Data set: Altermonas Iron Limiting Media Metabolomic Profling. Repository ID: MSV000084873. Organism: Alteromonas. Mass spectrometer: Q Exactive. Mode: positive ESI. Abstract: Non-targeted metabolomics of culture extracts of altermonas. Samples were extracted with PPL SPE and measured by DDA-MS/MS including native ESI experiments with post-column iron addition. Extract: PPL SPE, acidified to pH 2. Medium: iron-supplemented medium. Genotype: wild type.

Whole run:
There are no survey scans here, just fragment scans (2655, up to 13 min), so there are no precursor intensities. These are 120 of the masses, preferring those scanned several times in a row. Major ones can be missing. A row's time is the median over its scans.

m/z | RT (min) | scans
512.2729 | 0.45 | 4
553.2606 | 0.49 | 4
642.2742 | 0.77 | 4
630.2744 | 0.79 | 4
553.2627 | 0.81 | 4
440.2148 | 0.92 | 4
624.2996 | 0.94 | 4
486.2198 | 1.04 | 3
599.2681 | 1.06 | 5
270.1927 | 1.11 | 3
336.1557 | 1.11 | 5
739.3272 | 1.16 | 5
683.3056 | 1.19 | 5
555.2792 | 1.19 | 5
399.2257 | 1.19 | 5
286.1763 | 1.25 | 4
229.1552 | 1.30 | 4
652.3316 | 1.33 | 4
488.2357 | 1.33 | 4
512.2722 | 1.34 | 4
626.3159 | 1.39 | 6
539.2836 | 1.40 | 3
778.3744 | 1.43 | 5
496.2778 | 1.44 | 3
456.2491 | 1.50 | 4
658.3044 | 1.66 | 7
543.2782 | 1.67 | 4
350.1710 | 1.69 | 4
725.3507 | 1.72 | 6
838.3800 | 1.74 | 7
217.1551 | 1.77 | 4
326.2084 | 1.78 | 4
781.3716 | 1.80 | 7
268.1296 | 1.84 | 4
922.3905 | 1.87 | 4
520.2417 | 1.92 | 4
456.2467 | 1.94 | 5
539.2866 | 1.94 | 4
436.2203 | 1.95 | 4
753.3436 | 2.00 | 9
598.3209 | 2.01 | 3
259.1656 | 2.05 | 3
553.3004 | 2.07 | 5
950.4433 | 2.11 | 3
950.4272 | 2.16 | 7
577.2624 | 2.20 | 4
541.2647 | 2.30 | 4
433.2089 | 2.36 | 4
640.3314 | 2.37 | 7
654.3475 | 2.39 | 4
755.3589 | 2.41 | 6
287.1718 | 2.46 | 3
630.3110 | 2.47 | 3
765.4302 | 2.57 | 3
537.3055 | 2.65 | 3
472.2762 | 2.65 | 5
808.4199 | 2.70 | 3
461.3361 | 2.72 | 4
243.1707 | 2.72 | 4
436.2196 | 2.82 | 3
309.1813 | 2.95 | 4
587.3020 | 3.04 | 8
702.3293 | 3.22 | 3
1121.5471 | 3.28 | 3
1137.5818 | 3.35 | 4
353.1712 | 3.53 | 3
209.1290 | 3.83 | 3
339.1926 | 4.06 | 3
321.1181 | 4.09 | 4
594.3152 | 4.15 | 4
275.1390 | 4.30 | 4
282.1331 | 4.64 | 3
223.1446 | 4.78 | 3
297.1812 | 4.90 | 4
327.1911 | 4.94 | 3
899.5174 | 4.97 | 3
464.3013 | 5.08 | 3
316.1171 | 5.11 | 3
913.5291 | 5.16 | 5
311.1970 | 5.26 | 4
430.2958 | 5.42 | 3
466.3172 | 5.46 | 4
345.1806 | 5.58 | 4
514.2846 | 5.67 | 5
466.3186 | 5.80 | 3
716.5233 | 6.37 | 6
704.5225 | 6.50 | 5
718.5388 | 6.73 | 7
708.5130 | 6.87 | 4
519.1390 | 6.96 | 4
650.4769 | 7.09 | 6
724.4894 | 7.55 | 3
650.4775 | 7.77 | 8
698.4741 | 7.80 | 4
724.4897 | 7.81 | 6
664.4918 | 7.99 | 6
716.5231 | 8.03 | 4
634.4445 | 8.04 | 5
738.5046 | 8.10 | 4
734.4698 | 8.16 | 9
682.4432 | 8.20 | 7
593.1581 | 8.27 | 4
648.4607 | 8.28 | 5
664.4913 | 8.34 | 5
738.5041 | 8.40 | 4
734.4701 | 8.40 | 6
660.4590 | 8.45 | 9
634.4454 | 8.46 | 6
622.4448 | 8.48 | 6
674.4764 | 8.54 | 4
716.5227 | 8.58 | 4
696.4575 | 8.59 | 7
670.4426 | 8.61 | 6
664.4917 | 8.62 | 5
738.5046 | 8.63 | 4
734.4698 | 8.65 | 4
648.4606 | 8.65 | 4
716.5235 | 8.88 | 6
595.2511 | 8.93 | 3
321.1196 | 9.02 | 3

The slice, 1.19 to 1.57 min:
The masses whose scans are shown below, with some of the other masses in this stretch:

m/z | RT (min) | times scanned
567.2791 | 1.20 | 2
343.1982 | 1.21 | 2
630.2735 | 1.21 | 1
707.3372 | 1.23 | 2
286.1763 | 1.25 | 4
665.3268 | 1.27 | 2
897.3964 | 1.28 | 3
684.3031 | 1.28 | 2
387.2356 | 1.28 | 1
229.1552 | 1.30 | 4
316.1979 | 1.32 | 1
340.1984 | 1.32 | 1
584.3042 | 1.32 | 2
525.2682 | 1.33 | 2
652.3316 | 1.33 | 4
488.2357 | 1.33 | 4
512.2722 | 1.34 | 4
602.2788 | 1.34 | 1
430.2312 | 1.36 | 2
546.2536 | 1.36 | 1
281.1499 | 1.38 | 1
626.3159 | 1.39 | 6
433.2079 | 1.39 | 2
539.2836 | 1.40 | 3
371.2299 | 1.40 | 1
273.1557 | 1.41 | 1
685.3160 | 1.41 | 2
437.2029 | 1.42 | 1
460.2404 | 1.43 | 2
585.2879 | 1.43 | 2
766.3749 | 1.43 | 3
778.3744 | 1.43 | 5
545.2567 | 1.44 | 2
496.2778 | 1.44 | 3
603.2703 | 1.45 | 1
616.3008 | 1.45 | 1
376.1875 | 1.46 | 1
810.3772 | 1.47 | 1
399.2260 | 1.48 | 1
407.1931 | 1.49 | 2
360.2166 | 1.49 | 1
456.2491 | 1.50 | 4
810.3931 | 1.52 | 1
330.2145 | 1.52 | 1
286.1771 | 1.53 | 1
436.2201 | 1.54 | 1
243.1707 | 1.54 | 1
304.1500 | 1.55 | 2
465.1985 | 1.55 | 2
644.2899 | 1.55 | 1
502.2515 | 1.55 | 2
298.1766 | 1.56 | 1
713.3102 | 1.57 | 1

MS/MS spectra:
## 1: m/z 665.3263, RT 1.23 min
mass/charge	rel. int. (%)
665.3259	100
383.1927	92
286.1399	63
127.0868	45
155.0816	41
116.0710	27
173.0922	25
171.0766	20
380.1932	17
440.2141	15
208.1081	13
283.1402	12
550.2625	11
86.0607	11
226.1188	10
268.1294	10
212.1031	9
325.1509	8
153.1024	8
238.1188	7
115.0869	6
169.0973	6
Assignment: Likely formula C29H44N8O10 ([M+H]+, ion C29H45N8O10+). Likely class: Polypeptides.
Annotated peaks: 86.0607 C4H8NO+; 115.0869 C5H11N2O+; 116.0710 C5H10NO2+; 127.0868 C6H11N2O+; 153.1024 C8H13N2O+; 155.0816 C7H11N2O2+; 169.0973 C8H13N2O2+; 171.0766 C7H11N2O3+; 173.0922 C7H13N2O3+; 208.1081 C10H14N3O2+; 212.1031 C9H14N3O3+; 226.1188 C10H16N3O3+; 238.1188 C11H16N3O3+; 268.1294 C12H18N3O4+; 286.1399 C12H20N3O5+; 440.2141 C19H30N5O7+; 550.2625 C24H36N7O8+; 665.3259 C29H45N8O10+ precursor
Possible structures for C29H44N8O10 [M+H]+ (probability): 0.15 CC(NC(=O)C1CCCN1C(=O)CN)C(=O)NCC(=O)N1CCCC1C(=O)N1CC(O)CC1C(=O)NCC(=O)N1CCCC1C(=O)O (in silico); 0.85 other

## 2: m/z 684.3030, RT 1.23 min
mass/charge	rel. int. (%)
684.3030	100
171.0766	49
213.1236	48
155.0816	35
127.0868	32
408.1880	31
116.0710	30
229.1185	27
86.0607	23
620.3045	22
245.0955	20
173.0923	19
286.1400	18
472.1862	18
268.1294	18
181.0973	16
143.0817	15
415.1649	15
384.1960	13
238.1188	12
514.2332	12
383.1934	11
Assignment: Likely formula C29H45N7O10S ([M+H]+, ion C29H46N7O10S+).
Annotated peaks: 86.0607 C4H8NO+; 116.0710 C5H10NO2+; 127.0868 C6H11N2O+; 143.0817 C6H11N2O2+; 155.0816 C7H11N2O2+; 171.0766 C7H11N2O3+; 173.0923 C7H13N2O3+; 181.0973 C9H13N2O2+; 213.1236 C10H17N2O3+; 229.1185 C10H17N2O4+; 238.1188 C11H16N3O3+; 268.1294 C12H18N3O4+; 286.1400 C12H20N3O5+; 620.3045 C28H42N7O9+; 684.3030 C29H46N7O10S+ precursor

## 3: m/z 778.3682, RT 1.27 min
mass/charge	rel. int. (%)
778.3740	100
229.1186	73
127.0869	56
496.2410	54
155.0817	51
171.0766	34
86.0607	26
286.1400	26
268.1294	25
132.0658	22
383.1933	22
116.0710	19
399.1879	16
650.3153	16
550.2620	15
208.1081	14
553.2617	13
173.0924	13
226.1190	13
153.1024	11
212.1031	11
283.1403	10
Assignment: Low-mass fragments fit 173.0924 C7H13N2O3+, 171.0766 C7H11N2O3+, 155.0817 C7H11N2O2+, 153.1024 C8H13N2O+, 132.0658 C5H10NO3+, 127.0869 C6H11N2O+, 116.0710 C5H10NO2+, 86.0607 C4H8NO+.

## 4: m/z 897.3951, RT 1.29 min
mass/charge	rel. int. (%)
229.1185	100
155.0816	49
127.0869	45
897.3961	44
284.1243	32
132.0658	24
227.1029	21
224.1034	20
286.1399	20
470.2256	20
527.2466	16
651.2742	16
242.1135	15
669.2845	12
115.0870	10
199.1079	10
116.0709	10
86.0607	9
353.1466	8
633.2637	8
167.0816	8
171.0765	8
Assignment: Likely formula C37H56N10O16 ([M+H]+, ion C37H57N10O16+).
Annotated peaks: 86.0607 C4H8NO+; 115.0870 C5H11N2O+; 116.0709 C5H10NO2+; 127.0869 C6H11N2O+; 132.0658 C5H10NO3+; 155.0816 C7H11N2O2+; 167.0816 C8H11N2O2+; 171.0765 C7H11N2O3+; 199.1079 C9H15N2O3+; 224.1034 C10H14N3O3+; 227.1029 C10H15N2O4+; 229.1185 C10H17N2O4+; 242.1135 C10H16N3O4+; 284.1243 C12H18N3O5+; 286.1399 C12H20N3O5+; 897.3961 C37H57N10O16+ precursor

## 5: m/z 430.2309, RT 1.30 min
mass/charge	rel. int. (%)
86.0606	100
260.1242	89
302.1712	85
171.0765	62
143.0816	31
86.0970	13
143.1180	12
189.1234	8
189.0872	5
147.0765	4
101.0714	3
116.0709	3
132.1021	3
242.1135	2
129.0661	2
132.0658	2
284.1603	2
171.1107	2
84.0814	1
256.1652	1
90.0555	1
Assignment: Likely formula C18H31N5O7 ([M+H]+, ion C18H32N5O7+).
Annotated peaks: 86.0606 C4H8NO+; 86.0970 C5H12N+; 143.0816 C6H11N2O2+; 143.1180 C7H15N2O+; 171.0765 C7H11N2O3+; 189.0872 C7H13N2O4+; 189.1234 C8H17N2O3+; 260.1242 C10H18N3O5+; 302.1712 C13H24N3O5+
Possible structures for C18H31N5O7 [M+H]+ (probability): 0.08 CC(C)CC(NC(=O)CN)C(=O)N1CC(O)CC1C(=O)NCC(=O)NC(C)C(=O)O (in silico); 0.03 CCC(C)C(NC(=O)CN)C(=O)N1CC(O)CC1C(=O)NCC(=O)NC(C)C(=O)O (in silico); 0.89 other

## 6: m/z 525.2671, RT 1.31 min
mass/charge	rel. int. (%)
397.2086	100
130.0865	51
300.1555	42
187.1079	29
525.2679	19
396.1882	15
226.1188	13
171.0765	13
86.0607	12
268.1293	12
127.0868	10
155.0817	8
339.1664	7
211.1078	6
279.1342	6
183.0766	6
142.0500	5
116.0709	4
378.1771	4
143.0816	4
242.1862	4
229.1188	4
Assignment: Ion formula probably C23H37N6O8+. This ion alone may not settle the call.
Annotated peaks: 86.0607 C4H8NO+; 116.0709 C5H10NO2+; 127.0868 C6H11N2O+; 130.0865 C6H12NO2+; 142.0500 C6H8NO3+; 143.0816 C6H11N2O2+; 155.0817 C7H11N2O2+; 171.0765 C7H11N2O3+; 183.0766 C8H11N2O3+; 187.1079 C8H15N2O3+; 211.1078 C10H15N2O3+; 226.1188 C10H16N3O3+; 268.1293 C12H18N3O4+; 279.1342 C14H19N2O4+; 300.1555 C13H22N3O5+; 339.1664 C15H23N4O5+; 378.1771 C17H24N5O5+; 396.1882 C17H26N5O6+; 397.2086 C18H29N4O6+; 525.2679 C23H37N6O8+ precursor

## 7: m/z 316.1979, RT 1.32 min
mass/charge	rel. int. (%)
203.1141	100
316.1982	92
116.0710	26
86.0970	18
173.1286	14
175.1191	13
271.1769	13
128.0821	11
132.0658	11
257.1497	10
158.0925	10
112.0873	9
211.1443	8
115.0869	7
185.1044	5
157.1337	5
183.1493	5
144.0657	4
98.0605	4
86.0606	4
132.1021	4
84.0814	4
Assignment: Likely formula C13H25N5O4 ([M+H]+, ion C13H26N5O4+). Likely class: Carboxylic acids and derivatives.
Annotated peaks: 86.0606 C4H8NO+; 86.0970 C5H12N+; 98.0605 C5H8NO+; 112.0873 C5H10N3+; 115.0869 C5H11N2O+; 116.0710 C5H10NO2+; 128.0821 C5H10N3O+; 132.0658 C5H10NO3+; 144.0657 C6H10NO3+; 157.1337 C8H17N2O+; 158.0925 C6H12N3O2+; 173.1286 C8H17N2O2+; 175.1191 C6H15N4O2+; 183.1493 C10H19N2O+; 185.1044 C7H13N4O2+; 203.1141 C7H15N4O3+; 211.1443 C11H19N2O2+; 257.1497 C12H21N2O4+; 271.1769 C12H23N4O3+; 316.1982 C13H26N5O4+ precursor

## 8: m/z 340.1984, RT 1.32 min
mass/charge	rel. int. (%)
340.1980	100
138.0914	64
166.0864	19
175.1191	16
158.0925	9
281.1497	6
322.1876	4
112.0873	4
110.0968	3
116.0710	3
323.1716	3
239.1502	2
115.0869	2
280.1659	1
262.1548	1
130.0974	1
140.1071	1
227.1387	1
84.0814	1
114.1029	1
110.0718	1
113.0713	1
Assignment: Ion formula C15H26N5O4+; adduct and structure open.
Annotated peaks: 110.0968 C7H12N+; 112.0873 C5H10N3+; 116.0710 C5H10NO2+; 138.0914 C8H12NO+; 158.0925 C6H12N3O2+; 166.0864 C9H12NO2+; 175.1191 C6H15N4O2+; 281.1497 C14H21N2O4+; 322.1876 C15H24N5O3+; 340.1980 C15H26N5O4+ precursor

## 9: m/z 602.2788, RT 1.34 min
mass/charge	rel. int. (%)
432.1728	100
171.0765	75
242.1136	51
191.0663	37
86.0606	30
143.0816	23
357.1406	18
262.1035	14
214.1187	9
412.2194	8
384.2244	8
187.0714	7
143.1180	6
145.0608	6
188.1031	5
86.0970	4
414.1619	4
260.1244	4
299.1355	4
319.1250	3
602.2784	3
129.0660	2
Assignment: Likely formula C24H39N7O11 ([M+H]+, ion C24H40N7O11+).
Annotated peaks: 86.0606 C4H8NO+; 86.0970 C5H12N+; 143.0816 C6H11N2O2+; 143.1180 C7H15N2O+; 145.0608 C5H9N2O3+; 171.0765 C7H11N2O3+; 187.0714 C7H11N2O4+; 188.1031 C7H14N3O3+; 191.0663 C6H11N2O5+; 214.1187 C9H16N3O3+; 242.1136 C10H16N3O4+; 262.1035 C9H16N3O6+; 414.1619 C16H24N5O8+; 432.1728 C16H26N5O9+; 602.2784 C24H40N7O11+ precursor

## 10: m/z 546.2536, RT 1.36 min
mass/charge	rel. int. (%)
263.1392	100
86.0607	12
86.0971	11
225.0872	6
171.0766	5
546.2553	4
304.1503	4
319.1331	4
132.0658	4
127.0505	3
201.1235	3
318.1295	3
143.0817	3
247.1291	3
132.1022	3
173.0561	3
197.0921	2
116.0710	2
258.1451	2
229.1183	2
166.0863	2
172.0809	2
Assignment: Low-mass fragments fit 86.0971 C5H12N+, 86.0607 C4H8NO+.

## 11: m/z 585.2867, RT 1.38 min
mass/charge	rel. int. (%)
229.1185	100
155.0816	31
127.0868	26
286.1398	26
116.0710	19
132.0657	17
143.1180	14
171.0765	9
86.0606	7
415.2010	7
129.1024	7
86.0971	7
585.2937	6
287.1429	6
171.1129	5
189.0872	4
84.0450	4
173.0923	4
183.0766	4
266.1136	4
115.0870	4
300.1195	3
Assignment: Likely formula C25H40N6O10 ([M+H]+, ion C25H41N6O10+).
Annotated peaks: 84.0450 C4H6NO+; 86.0606 C4H8NO+; 86.0971 C5H12N+; 116.0710 C5H10NO2+; 127.0868 C6H11N2O+; 129.1024 C6H13N2O+; 132.0657 C5H10NO3+; 143.1180 C7H15N2O+; 155.0816 C7H11N2O2+; 171.0765 C7H11N2O3+; 171.1129 C8H15N2O2+; 173.0923 C7H13N2O3+; 183.0766 C8H11N2O3+; 189.0872 C7H13N2O4+; 229.1185 C10H17N2O4+; 266.1136 C12H16N3O4+; 286.1398 C12H20N3O5+; 585.2937 C25H41N6O10+ precursor

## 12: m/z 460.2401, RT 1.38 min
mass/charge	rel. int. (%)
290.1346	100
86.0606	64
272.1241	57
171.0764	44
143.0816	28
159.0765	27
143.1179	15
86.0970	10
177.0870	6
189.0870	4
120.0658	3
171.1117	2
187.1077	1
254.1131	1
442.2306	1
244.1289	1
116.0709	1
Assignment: Likely formula C19H33N5O8 ([M+H]+, ion C19H34N5O8+). Likely class: Carboxylic acids and derivatives.
Annotated peaks: 86.0606 C4H8NO+; 86.0970 C5H12N+; 143.0816 C6H11N2O2+; 143.1179 C7H15N2O+; 159.0765 C6H11N2O3+; 171.0764 C7H11N2O3+; 177.0870 C6H13N2O4+; 272.1241 C11H18N3O5+; 290.1346 C11H20N3O6+

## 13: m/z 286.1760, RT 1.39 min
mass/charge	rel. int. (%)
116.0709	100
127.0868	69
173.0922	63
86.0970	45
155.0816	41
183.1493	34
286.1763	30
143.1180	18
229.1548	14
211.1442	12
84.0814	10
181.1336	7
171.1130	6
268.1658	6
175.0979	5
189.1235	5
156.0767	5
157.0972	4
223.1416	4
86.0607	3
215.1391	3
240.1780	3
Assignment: Likely formula C13H23N3O4 ([M+H]+, ion C13H24N3O4+).
Annotated peaks: 84.0814 C5H10N+; 86.0970 C5H12N+; 116.0709 C5H10NO2+; 127.0868 C6H11N2O+; 143.1180 C7H15N2O+; 155.0816 C7H11N2O2+; 156.0767 C6H10N3O2+; 157.0972 C7H13N2O2+; 171.1130 C8H15N2O2+; 173.0922 C7H13N2O3+; 181.1336 C10H17N2O+; 183.1493 C10H19N2O+; 189.1235 C8H17N2O3+; 211.1442 C11H19N2O2+; 229.1548 C11H21N2O3+; 268.1658 C13H22N3O3+; 286.1763 C13H24N3O4+ precursor
Possible structures for C13H23N3O4 [M+H]+ (probability): 0.21 CC(C)CC(N)C(=O)NCC(=O)N1CCCC1C(=O)O; 0.12 Gly-Leu-Pro, CC(C)CC(NC(=O)CN)C(=O)N1CCCC1C(=O)O; 0.05 Ile-Gly-Pro, CCC(C)C(N)C(=O)NCC(=O)N1CCCC1C(=O)O; 0.62 other

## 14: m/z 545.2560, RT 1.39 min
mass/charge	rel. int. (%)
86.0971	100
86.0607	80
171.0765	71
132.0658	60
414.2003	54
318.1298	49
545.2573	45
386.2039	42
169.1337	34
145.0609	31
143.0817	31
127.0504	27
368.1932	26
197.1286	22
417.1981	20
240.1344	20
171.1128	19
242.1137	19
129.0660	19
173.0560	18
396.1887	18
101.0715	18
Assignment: Likely formula C22H36N6O10 ([M+H]+, ion C22H37N6O10+).
Annotated peaks: 86.0607 C4H8NO+; 86.0971 C5H12N+; 101.0715 C4H9N2O+; 127.0504 C5H7N2O2+; 129.0660 C5H9N2O2+; 132.0658 C5H10NO3+; 143.0817 C6H11N2O2+; 145.0609 C5H9N2O3+; 169.1337 C9H17N2O+; 171.0765 C7H11N2O3+; 171.1128 C8H15N2O2+; 173.0560 C6H9N2O4+; 197.1286 C10H17N2O2+; 240.1344 C11H18N3O3+; 242.1137 C10H16N3O4+; 318.1298 C12H20N3O7+; 414.2003 C17H28N5O7+; 417.1981 C17H29N4O8+; 545.2573 C22H37N6O10+ precursor

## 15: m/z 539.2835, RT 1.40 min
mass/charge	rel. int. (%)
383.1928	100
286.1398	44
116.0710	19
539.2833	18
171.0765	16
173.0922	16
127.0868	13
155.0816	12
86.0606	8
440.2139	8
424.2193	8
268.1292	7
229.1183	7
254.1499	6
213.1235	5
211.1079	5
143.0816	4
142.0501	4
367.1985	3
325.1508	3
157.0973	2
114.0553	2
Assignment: Likely formula C24H38N6O8 ([M+H]+, ion C24H39N6O8+). Likely class: Polypeptides.
Annotated peaks: 86.0606 C4H8NO+; 116.0710 C5H10NO2+; 127.0868 C6H11N2O+; 155.0816 C7H11N2O2+; 171.0765 C7H11N2O3+; 173.0922 C7H13N2O3+; 211.1079 C10H15N2O3+; 213.1235 C10H17N2O3+; 229.1183 C10H17N2O4+; 254.1499 C12H20N3O3+; 268.1292 C12H18N3O4+; 286.1398 C12H20N3O5+; 383.1928 C17H27N4O6+; 424.2193 C19H30N5O6+; 440.2139 C19H30N5O7+; 539.2833 C24H39N6O8+ precursor
Possible structures for C24H38N6O8 [M+H]+ (probability): 0.19 CC(C)C(N)C(=O)NCC(=O)N1CCCC1C(=O)N1CC(O)CC1C(=O)NCC(=O)N1CCCC1C(=O)O (in silico); 0.81 other

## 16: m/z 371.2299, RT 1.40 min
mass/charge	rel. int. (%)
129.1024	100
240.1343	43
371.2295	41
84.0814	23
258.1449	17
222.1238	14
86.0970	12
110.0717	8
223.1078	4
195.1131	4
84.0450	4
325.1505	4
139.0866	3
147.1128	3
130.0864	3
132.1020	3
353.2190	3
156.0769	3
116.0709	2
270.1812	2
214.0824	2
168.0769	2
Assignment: Ion formula C17H31N4O5+; adduct and structure open.
Annotated peaks: 84.0814 C5H10N+; 86.0970 C5H12N+; 110.0717 C5H8N3+; 129.1024 C6H13N2O+; 222.1238 C11H16N3O2+; 223.1078 C11H15N2O3+; 240.1343 C11H18N3O3+; 258.1449 C11H20N3O4+; 371.2295 C17H31N4O5+ precursor
Possible structures (probability): 0.06 Glu-Lys-Leu, CC(C)CC(NC(=O)C(CCCCN)NC(=O)C(N)CCC(=O)O)C(=O)O as [M+H-H2O]+; 0.04 CC(C)CC(NC(=O)C(CCCCN)NC(=O)C1CCC(=O)N1)C(=O)O as [M+H]+ (in silico); 0.04 Glu-Lys-Ile, CCC(C)C(NC(=O)C(CCCCN)NC(=O)C(N)CCC(=O)O)C(=O)O as [M+H-H2O]+; 0.86 other

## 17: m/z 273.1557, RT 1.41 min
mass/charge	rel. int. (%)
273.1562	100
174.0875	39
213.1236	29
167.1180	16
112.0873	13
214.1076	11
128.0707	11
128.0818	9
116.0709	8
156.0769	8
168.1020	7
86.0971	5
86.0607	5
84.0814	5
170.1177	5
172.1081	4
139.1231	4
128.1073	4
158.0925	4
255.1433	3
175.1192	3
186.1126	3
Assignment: Likely formula C11H20N4O4 ([M+H]+, ion C11H21N4O4+).
Annotated peaks: 84.0814 C5H10N+; 86.0607 C4H8NO+; 86.0971 C5H12N+; 112.0873 C5H10N3+; 116.0709 C5H10NO2+; 128.0707 C6H10NO2+; 128.0818 C5H10N3O+; 128.1073 C7H14NO+; 139.1231 C8H15N2+; 156.0769 C6H10N3O2+; 158.0925 C6H12N3O2+; 167.1180 C9H15N2O+; 168.1020 C9H14NO2+; 170.1177 C9H16NO2+; 172.1081 C7H14N3O2+; 174.0875 C6H12N3O3+; 175.1192 C6H15N4O2+; 186.1126 C9H16NO3+; 213.1236 C10H17N2O3+; 214.1076 C10H16NO4+; 273.1562 C11H21N4O4+ precursor

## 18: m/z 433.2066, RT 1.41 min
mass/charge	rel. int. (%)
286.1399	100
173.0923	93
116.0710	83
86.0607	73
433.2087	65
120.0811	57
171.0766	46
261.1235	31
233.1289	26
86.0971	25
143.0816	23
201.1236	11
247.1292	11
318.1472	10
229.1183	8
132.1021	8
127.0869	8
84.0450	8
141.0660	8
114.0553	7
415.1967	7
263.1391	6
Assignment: Likely formula C21H28N4O6 ([M+H]+, ion C21H29N4O6+).
Annotated peaks: 84.0450 C4H6NO+; 86.0607 C4H8NO+; 86.0971 C5H12N+; 114.0553 C5H8NO2+; 116.0710 C5H10NO2+; 120.0811 C8H10N+; 127.0869 C6H11N2O+; 132.1021 C6H14NO2+; 141.0660 C6H9N2O2+; 143.0816 C6H11N2O2+; 171.0766 C7H11N2O3+; 173.0923 C7H13N2O3+; 201.1236 C9H17N2O3+; 229.1183 C10H17N2O4+; 233.1289 C13H17N2O2+; 247.1292 C10H19N2O5+; 261.1235 C14H17N2O3+; 263.1391 C14H19N2O3+; 286.1399 C12H20N3O5+; 415.1967 C21H27N4O5+; 433.2087 C21H29N4O6+ precursor
Possible structures for C21H28N4O6 [M+H]+ (probability): 0.22 NC(Cc1ccccc1)C(=O)N1CC(O)CC1C(=O)NCC(=O)N1CCCC1C(=O)O (in silico); 0.78 other

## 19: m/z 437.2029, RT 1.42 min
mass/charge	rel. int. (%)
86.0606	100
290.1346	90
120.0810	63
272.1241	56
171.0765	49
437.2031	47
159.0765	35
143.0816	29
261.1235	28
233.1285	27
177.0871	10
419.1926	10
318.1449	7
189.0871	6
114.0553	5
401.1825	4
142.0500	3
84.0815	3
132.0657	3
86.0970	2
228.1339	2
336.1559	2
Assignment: Likely formula C20H28N4O7 ([M+H]+, ion C20H29N4O7+).
Annotated peaks: 86.0606 C4H8NO+; 114.0553 C5H8NO2+; 120.0810 C8H10N+; 143.0816 C6H11N2O2+; 159.0765 C6H11N2O3+; 171.0765 C7H11N2O3+; 177.0871 C6H13N2O4+; 189.0871 C7H13N2O4+; 233.1285 C13H17N2O2+; 261.1235 C14H17N2O3+; 272.1241 C11H18N3O5+; 290.1346 C11H20N3O6+; 318.1449 C16H20N3O4+; 401.1825 C20H25N4O5+; 419.1926 C20H27N4O6+; 437.2031 C20H29N4O7+ precursor

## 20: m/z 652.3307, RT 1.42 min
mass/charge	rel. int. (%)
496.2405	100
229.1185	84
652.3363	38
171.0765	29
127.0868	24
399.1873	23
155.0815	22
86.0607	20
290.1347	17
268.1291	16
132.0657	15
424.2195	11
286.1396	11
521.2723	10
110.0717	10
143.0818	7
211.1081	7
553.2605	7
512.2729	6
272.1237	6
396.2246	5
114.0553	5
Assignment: Likely formula C29H45N7O10 ([M+H]+, ion C29H46N7O10+).
Annotated peaks: 86.0607 C4H8NO+; 110.0717 C5H8N3+; 114.0553 C5H8NO2+; 127.0868 C6H11N2O+; 132.0657 C5H10NO3+; 143.0818 C6H11N2O2+; 155.0815 C7H11N2O2+; 171.0765 C7H11N2O3+; 211.1081 C10H15N2O3+; 229.1185 C10H17N2O4+; 268.1291 C12H18N3O4+; 272.1237 C11H18N3O5+; 286.1396 C12H20N3O5+; 290.1347 C11H20N3O6+; 399.1873 C17H27N4O7+; 496.2405 C22H34N5O8+; 512.2729 C23H38N5O8+; 521.2723 C24H37N6O7+; 553.2605 C24H37N6O9+; 652.3363 C29H46N7O10+ precursor

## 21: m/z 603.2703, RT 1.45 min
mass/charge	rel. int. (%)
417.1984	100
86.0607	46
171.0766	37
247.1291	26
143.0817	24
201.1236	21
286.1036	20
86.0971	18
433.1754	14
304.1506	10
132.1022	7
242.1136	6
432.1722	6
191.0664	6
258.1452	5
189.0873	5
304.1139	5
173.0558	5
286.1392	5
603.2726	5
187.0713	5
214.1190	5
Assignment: Low-mass fragments fit 173.0558 C6H9N2O4+, 171.0766 C7H11N2O3+, 143.0817 C6H11N2O2+, 132.1022 C6H14NO2+, 86.0971 C5H12N+, 86.0607 C4H8NO+.

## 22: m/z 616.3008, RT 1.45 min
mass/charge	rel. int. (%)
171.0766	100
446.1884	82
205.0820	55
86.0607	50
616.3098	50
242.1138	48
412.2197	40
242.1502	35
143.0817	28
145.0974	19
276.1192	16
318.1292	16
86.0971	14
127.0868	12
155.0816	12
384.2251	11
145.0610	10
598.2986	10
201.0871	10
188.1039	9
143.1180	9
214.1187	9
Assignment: Low-mass fragments fit 171.0766 C7H11N2O3+, 155.0816 C7H11N2O2+, 145.0974 C6H13N2O2+, 145.0610 C5H9N2O3+, 143.0817 C6H11N2O2+, 127.0868 C6H11N2O+, 86.0971 C5H12N+, 86.0607 C4H8NO+.

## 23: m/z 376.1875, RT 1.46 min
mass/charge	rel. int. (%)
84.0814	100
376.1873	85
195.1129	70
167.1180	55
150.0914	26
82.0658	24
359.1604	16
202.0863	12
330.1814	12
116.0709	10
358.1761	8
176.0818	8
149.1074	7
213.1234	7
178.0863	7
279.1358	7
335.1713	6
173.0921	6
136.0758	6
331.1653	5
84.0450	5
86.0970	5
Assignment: Likely formula C19H25N3O5 ([M+H]+, ion C19H26N3O5+).
Annotated peaks: 82.0658 C5H8N+; 84.0450 C4H6NO+; 84.0814 C5H10N+; 86.0970 C5H12N+; 116.0709 C5H10NO2+; 136.0758 C8H10NO+; 149.1074 C9H13N2+; 150.0914 C9H12NO+; 167.1180 C9H15N2O+; 173.0921 C7H13N2O3+; 176.0818 C9H10N3O+; 178.0863 C10H12NO2+; 195.1129 C10H15N2O2+; 202.0863 C12H12NO2+; 213.1234 C10H17N2O3+; 279.1358 C14H19N2O4+; 330.1814 C18H24N3O3+; 331.1653 C18H23N2O4+; 358.1761 C19H24N3O4+; 359.1604 C19H23N2O5+; 376.1873 C19H26N3O5+ precursor

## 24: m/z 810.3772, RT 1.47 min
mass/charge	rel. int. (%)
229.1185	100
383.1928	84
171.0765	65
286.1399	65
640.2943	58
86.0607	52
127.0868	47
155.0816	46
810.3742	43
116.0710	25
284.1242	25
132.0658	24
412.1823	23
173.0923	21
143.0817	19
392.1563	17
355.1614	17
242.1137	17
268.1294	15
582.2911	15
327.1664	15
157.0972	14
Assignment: Low-mass fragments fit 173.0923 C7H13N2O3+, 171.0765 C7H11N2O3+, 155.0816 C7H11N2O2+, 143.0817 C6H11N2O2+, 132.0658 C5H10NO3+, 127.0868 C6H11N2O+, 116.0710 C5H10NO2+, 86.0607 C4H8NO+.

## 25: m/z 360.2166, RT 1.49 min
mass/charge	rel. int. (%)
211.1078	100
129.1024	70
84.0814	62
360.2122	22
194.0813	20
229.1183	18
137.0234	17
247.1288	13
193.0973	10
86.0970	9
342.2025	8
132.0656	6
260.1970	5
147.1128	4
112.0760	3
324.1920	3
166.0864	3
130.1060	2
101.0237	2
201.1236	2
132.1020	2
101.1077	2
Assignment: Formula candidates: C15H31N5O3P+ 0.11. Low-mass fragments fit 132.0656 C5H10NO3+, 129.1024 C6H13N2O+, 86.0970 C5H12N+, 84.0814 C5H10N+.

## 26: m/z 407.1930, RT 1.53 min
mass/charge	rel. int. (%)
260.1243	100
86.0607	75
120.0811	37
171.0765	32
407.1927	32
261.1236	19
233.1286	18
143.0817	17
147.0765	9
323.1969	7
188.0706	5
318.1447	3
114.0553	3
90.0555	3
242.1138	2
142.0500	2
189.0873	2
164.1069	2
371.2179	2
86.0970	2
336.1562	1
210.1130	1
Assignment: Likely formula C19H26N4O6 ([M+H]+, ion C19H27N4O6+). Likely class: Carboxylic acids and derivatives.
Annotated peaks: 86.0607 C4H8NO+; 120.0811 C8H10N+; 143.0817 C6H11N2O2+; 147.0765 C5H11N2O3+; 171.0765 C7H11N2O3+; 188.0706 C11H10NO2+; 233.1286 C13H17N2O2+; 260.1243 C10H18N3O5+; 261.1236 C14H17N2O3+; 323.1969 C17H27N2O4+; 407.1927 C19H27N4O6+ precursor
Possible structures for C19H26N4O6 [M+H]+ (probability): 0.20 CC(NC(=O)CNC(=O)C1CC(O)CN1C(=O)C(N)Cc1ccccc1)C(=O)O (in silico); 0.80 other

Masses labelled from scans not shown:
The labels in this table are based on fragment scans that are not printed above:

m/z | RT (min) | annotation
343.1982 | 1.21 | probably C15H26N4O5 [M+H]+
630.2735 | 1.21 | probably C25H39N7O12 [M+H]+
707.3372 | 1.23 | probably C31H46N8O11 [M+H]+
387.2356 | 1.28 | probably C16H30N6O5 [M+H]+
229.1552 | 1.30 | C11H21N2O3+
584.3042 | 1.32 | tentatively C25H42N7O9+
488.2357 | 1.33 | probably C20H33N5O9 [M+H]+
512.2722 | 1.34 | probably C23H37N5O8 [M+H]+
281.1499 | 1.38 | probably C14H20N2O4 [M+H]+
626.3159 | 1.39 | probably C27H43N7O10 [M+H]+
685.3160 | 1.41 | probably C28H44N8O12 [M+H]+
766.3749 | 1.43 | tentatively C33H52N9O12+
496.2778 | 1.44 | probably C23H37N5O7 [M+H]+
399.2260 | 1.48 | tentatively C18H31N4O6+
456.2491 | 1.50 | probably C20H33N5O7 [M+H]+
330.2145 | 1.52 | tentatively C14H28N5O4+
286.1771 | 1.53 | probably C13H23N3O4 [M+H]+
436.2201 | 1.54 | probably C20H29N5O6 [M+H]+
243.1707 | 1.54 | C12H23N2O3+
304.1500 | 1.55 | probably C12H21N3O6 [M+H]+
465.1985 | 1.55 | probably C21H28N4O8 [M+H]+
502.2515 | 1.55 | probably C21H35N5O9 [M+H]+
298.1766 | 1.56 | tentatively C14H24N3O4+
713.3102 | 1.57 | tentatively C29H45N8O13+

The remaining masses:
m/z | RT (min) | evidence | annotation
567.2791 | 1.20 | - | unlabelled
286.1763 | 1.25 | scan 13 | probably C13H23N3O4 [M+H]+
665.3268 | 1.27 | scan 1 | probably C29H44N8O10 [M+H]+
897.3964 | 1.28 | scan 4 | probably C37H56N10O16 [M+H]+
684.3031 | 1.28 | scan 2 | probably C29H45N7O10S [M+H]+
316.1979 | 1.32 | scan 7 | probably C13H25N5O4 [M+H]+
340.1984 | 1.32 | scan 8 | C15H26N5O4+
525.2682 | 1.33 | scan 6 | tentatively C23H37N6O8+
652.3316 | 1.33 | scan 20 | probably C29H45N7O10 [M+H]+
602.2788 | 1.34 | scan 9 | probably C24H39N7O11 [M+H]+
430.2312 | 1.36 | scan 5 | probably C18H31N5O7 [M+H]+
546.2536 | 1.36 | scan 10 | unlabelled
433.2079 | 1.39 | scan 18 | probably C21H28N4O6 [M+H]+
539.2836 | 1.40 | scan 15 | probably C24H38N6O8 [M+H]+
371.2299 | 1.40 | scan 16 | C17H31N4O5+
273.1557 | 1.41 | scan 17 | probably C11H20N4O4 [M+H]+
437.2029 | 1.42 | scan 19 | probably C20H28N4O7 [M+H]+
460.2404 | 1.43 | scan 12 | probably C19H33N5O8 [M+H]+
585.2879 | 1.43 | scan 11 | probably C25H40N6O10 [M+H]+
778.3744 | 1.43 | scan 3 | unlabelled
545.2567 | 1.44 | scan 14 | probably C22H36N6O10 [M+H]+
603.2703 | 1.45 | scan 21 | unlabelled
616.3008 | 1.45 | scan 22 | unlabelled
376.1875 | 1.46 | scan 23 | probably C19H25N3O5 [M+H]+
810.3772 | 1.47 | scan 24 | unlabelled
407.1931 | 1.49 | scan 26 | probably C19H26N4O6 [M+H]+
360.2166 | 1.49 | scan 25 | unlabelled
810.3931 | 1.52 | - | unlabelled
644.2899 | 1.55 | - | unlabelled